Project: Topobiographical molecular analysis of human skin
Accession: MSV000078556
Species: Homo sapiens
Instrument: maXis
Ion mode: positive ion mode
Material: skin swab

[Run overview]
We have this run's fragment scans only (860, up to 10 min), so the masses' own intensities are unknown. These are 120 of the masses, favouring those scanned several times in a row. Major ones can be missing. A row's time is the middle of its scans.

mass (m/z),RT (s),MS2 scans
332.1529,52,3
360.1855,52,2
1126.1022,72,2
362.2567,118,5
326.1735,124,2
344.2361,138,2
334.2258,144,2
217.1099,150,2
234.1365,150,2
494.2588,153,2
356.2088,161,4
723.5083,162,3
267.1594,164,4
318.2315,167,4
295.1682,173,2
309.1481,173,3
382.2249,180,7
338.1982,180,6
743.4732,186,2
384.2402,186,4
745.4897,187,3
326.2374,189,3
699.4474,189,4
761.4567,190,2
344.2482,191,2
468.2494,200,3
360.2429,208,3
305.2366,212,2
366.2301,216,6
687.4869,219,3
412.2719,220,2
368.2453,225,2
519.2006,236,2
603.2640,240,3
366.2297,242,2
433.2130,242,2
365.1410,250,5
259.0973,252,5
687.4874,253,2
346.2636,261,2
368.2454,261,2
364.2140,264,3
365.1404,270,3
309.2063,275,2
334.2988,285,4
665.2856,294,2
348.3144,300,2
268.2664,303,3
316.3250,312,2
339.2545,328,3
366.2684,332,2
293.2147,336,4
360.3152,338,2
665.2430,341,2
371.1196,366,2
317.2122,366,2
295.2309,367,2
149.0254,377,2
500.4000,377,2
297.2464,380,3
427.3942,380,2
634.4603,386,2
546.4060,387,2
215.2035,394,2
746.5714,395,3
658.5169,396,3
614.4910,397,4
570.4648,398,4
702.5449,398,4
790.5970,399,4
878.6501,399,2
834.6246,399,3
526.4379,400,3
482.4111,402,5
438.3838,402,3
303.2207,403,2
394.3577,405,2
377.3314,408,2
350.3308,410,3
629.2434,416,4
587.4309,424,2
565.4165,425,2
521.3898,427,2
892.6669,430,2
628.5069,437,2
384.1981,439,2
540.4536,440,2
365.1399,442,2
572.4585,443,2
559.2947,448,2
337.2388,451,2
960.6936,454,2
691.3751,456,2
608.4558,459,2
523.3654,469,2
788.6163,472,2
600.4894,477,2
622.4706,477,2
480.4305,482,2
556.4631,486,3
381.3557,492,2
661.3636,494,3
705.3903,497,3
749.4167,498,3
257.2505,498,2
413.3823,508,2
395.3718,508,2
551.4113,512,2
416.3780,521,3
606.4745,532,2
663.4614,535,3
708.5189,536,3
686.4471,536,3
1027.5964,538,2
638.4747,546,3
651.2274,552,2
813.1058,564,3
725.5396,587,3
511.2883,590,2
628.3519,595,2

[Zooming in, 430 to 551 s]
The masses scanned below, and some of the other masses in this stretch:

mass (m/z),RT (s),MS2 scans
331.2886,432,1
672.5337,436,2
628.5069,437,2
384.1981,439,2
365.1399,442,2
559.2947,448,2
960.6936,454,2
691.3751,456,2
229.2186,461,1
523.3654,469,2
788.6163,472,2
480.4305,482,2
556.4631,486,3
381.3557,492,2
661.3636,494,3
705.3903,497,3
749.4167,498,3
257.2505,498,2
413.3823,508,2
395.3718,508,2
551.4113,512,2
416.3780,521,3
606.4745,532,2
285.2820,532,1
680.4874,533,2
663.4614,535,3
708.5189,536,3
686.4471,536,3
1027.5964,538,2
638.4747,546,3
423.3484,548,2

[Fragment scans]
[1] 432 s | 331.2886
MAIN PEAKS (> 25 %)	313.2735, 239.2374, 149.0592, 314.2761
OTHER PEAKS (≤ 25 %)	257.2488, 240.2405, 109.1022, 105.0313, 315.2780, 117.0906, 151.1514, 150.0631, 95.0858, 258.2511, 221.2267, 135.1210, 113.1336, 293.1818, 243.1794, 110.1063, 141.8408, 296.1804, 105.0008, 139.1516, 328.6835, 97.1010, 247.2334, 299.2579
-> C19H39O4+; most likely C19H38O4 as [M+H]+. No structure assigned. Confidence 0.94.
Annotated peaks:
- 95.0858 C7H11+
- 109.1022 C8H13+
- 113.1336 C8H17+
- 117.0906 C6H13O2+
- 221.2267 C16H29+
- 239.2374 C16H31O+ (C3H8O3 lost)
- 257.2488 C16H33O2+ (C3H6O2 lost)
- 313.2735 C19H37O3+ (H2O lost)

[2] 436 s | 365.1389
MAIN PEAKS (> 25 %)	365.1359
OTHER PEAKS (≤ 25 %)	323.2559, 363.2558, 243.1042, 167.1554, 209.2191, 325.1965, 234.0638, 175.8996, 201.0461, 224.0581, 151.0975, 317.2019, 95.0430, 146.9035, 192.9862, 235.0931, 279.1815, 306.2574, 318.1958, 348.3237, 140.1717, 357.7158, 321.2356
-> The ion is C20H22NaO5+. This ion alone may not settle the call.

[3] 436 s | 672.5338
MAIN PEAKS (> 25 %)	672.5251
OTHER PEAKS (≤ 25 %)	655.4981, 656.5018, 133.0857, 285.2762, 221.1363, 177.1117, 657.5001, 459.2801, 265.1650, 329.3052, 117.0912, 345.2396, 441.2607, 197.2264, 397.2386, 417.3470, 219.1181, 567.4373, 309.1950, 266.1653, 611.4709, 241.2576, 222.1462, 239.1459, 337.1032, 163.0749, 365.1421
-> Tentatively CCCCCCCCCCCCCCOCCOCCOCCOCCOCCOCCOCCOCCOCCOCCO or a related isomer (C34H70O11, [M+NH4]+). Confidence 0.53.
Annotated peaks:
- 117.0912 C6H13O2+
- 133.0857 C6H13O3+
- 177.1117 C8H17O4+
- 197.2264 C14H29+
- 219.1181 C17H15+
- 221.1363 C10H21O5+
- 265.1650 C12H25O6+
- 285.2762 C18H37O2+
- 329.3052 C20H41O3+
- 345.2396 C22H33O3+
- 459.2801 C20H43O11+
- 567.4373 C30H63O9+
- 655.4981 C34H71O11+ (NH3 lost)
- 672.5251 precursor

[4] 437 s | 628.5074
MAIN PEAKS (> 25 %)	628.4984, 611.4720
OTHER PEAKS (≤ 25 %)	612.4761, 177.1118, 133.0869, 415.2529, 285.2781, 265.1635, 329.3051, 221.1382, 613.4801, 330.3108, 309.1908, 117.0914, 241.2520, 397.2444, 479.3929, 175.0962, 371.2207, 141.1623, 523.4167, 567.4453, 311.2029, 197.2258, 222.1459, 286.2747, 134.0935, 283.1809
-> Tentatively CCCCCCCCCCCCCCOCCOCCOCCOCCOCCOCCOCCOCCOCCO or a related isomer (C32H66O10, [M+NH4]+). Confidence 0.51.
Annotated peaks:
- 117.0914 C6H13O2+
- 133.0869 C6H13O3+
- 177.1118 C8H17O4+
- 221.1382 C10H21O5+
- 241.2520 C16H33O+
- 265.1635 C12H25O6+
- 285.2781 C18H37O2+
- 309.1908 C14H29O7+
- 329.3051 C20H41O3+
- 415.2529 C18H39O10+
- 479.3929 C26H55O7+
- 611.4720 C32H67O10+ (NH3 lost)
- 628.4984 precursor

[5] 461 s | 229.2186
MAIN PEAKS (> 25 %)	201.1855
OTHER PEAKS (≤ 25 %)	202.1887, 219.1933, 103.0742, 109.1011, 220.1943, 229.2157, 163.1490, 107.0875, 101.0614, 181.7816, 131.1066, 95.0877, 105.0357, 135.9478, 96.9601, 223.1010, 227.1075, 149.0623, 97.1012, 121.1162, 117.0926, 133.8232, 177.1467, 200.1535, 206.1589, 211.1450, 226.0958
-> C14H29O2+; most likely C14H28O2 as [M+H]+. No structure assigned. Confidence 0.90.
Ranked candidates for C14H28O2 [M+H]+:
- Ethyl dodecanoate, CCCCCCCCCCCC(=O)OCC: 46%
- none of these: 54%
Annotated peaks:
- 103.0742 C5H11O2+
- 109.1011 C8H13+
- 131.1066 C7H15O2+ (C7H14 lost)
- 163.1490 C12H19+
- 201.1855 C12H25O2+ (C2H4 lost)
- 229.2157 precursor

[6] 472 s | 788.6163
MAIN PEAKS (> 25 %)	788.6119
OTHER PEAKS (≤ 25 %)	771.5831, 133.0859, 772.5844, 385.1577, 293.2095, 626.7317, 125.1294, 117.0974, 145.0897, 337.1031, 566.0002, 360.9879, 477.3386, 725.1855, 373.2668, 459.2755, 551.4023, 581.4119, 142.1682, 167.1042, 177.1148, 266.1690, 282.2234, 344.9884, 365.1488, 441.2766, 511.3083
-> Best ion formula, uncertain: C40H86NO13+. This scan alone may not settle the call.

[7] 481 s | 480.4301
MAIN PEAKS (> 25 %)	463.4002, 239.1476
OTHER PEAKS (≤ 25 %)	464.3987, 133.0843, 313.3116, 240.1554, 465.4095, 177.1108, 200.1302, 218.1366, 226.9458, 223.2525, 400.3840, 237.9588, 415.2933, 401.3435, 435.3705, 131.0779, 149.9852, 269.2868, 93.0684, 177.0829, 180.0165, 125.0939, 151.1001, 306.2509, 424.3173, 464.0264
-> C26H58NO6+; most likely C26H54O6 as [M+NH4]+. No structure assigned. Confidence 0.90. Likely class: Organooxygen compounds.
Ranked candidates for C26H54O6 [M+NH4]+:
- 2-[2-[2-[2-(2-hexadecoxyethoxy)ethoxy]ethoxy]ethoxy]ethanol, CCCCCCCCCCCCCCCCOCCOCCOCCOCCOCCO: 48%
- none of these: 52%
Annotated peaks:
- 93.0684 C7H9+
- 218.1366 C10H20NO4+
- 239.1476 C10H23O6+
- 435.3705 C24H51O6+ (C2H7N lost)
- 463.4002 C26H55O6+ (NH3 lost)

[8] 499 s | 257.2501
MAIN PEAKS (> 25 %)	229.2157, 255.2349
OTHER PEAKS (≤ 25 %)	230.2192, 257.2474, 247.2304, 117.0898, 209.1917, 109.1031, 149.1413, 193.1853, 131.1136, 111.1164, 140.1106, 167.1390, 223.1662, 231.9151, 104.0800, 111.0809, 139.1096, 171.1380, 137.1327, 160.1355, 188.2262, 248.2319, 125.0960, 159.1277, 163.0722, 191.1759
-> Tentatively Ethyl myristate, CCCCCCCCCCCCCC(=O)OCC or a related isomer (C16H32O2, [M+H]+). Confidence 0.55.
Ranked candidates for C16H32O2 [M+H]+:
- Ethyl myristate, CCCCCCCCCCCCCC(=O)OCC: 21%
- none of these: 79%
Annotated peaks:
- 111.0809 C7H11O+
- 111.1164 C8H15+
- 117.0898 C6H13O2+
- 125.0960 C8H13O+
- 137.1327 C10H17+
- 139.1096 C9H15O+
- 171.1380 C10H19O2+ (C6H14 lost)
- 229.2157 C14H29O2+ (C2H4 lost)
- 257.2474 precursor

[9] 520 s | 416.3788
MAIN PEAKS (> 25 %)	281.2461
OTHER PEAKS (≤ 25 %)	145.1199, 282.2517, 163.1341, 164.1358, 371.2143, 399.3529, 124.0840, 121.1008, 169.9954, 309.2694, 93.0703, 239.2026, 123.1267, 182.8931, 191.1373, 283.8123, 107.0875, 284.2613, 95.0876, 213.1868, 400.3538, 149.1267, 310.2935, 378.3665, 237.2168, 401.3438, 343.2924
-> C24H50NO4+; most likely C24H46O4 as [M+NH4]+. No structure assigned. Some main peaks are unassigned, so the spectrum may be mixed.

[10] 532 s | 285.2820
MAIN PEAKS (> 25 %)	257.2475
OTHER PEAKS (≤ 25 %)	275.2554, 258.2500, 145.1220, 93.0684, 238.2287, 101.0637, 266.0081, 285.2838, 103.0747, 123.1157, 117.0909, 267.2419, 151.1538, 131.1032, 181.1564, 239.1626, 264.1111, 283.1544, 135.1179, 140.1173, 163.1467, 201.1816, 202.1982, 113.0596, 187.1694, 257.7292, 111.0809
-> Tentatively ethyl hexadecanoate, CCCCCCCCCCCCCCCC(=O)OCC or a related isomer (C18H36O2, [M+H]+). Confidence 0.57.
Annotated peaks:
- 93.0684 C7H9+
- 103.0747 C5H11O2+
- 111.0809 C7H11O+
- 117.0909 C6H13O2+
- 123.1157 C9H15+
- 135.1179 C10H15+
- 145.1220 C8H17O2+
- 187.1694 C11H23O2+ (C7H14 lost)
- 201.1816 C12H25O2+ (C6H12 lost)
- 257.2475 C16H33O2+ (C2H4 lost)

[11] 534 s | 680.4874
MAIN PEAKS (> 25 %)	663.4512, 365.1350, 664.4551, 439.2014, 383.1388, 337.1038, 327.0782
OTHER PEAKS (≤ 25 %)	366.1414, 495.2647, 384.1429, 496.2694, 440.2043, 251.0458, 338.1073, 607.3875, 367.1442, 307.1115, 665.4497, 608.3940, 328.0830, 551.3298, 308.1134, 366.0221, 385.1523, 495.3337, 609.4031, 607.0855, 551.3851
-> [M+NH4]+ of C42H63O4P, probably Tris(2,4-di-tert-butylphenyl)phosphate, CC(C)(C)c1ccc(OP(=O)(Oc2ccc(C(C)(C)C)cc2C(C)(C)C)Oc2ccc(C(C)(C)C)cc2C(C)(C)C)c(C(C)(C)C)c1. Confidence 0.82.
Ranked candidates for C42H63O4P [M+NH4]+:
- Tris(2,4-di-tert-butylphenyl)phosphate, CC(C)(C)c1ccc(OP(=O)(Oc2ccc(C(C)(C)C)cc2C(C)(C)C)Oc2ccc(C(C)(C)C)cc2C(C)(C)C)c(C(C)(C)C)c1: 82%
- none of these: 18%
Annotated peaks:
- 307.1115 C23H15O+
- 383.1388 C22H24O4P+
- 439.2014 C26H32O4P+
- 495.2647 C30H40O4P+
- 551.3298 C34H48O4P+
- 607.3875 C38H56O4P+ (C4H11N lost)
- 663.4512 C42H64O4P+ (NH3 lost)

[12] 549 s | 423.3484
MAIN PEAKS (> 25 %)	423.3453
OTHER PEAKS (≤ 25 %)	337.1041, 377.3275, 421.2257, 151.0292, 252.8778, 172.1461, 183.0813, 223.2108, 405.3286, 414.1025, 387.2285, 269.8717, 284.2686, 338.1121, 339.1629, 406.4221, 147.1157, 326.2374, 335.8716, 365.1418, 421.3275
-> Best ion formula, uncertain: C24H48NaO4+. This ion alone may not settle the call.

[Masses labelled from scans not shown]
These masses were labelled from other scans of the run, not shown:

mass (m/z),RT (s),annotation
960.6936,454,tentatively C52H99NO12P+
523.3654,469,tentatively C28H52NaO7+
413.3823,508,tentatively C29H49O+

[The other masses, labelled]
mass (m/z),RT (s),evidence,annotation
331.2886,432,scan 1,probably C19H38O4 [M+H]+
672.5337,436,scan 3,"tentatively CCCCCCCCCCCCCCOCCOCCOCCOCCOCCOCCOCCOCCOCCOCCO or an isomer, C34H70O11 [M+NH4]+, usually a lab contaminant"
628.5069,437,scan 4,"tentatively CCCCCCCCCCCCCCOCCOCCOCCOCCOCCOCCOCCOCCOCCO or an isomer, C32H66O10 [M+NH4]+, usually a lab contaminant"
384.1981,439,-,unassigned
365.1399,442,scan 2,probably C20H22NaO5+
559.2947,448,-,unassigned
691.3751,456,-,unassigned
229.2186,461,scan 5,probably C14H28O2 [M+H]+
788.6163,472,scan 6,"tentatively C40H86NO13+, in a PEG-type series, so probably a contaminant"
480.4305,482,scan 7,"probably C26H54O6 [M+NH4]+, in a PEG-type series, so probably a contaminant"
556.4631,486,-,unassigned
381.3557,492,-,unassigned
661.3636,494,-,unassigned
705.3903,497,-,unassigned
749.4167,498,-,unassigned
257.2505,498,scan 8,"tentatively Ethyl myristate or an isomer, C16H32O2 [M+H]+"
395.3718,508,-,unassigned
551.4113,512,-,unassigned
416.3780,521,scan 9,probably C24H46O4 [M+NH4]+ (the spectrum may be mixed)
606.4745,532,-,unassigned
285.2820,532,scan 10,"tentatively ethyl hexadecanoate or an isomer, C18H36O2 [M+H]+"
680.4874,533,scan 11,"likely Tris(2,4-di-tert-butylphenyl)phosphate, C42H63O4P [M+NH4]+, usually a lab contaminant"
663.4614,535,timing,"probably [M+H]+ of the molecule that gives 680.4874 (likely Tris(2,4-di-tert-butylphenyl)phosphate), usually a lab contaminant"
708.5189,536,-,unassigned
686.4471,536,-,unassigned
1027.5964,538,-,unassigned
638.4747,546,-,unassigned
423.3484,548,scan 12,tentatively C24H48NaO4+

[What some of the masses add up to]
- At 533 s, 2 masses probably come from one molecule, likely Tris(2,4-di-tert-butylphenyl)phosphate (C42H63O4P), usually a lab contaminant: 680.4874 [M+NH4]+ and 663.4614 [M+H]+.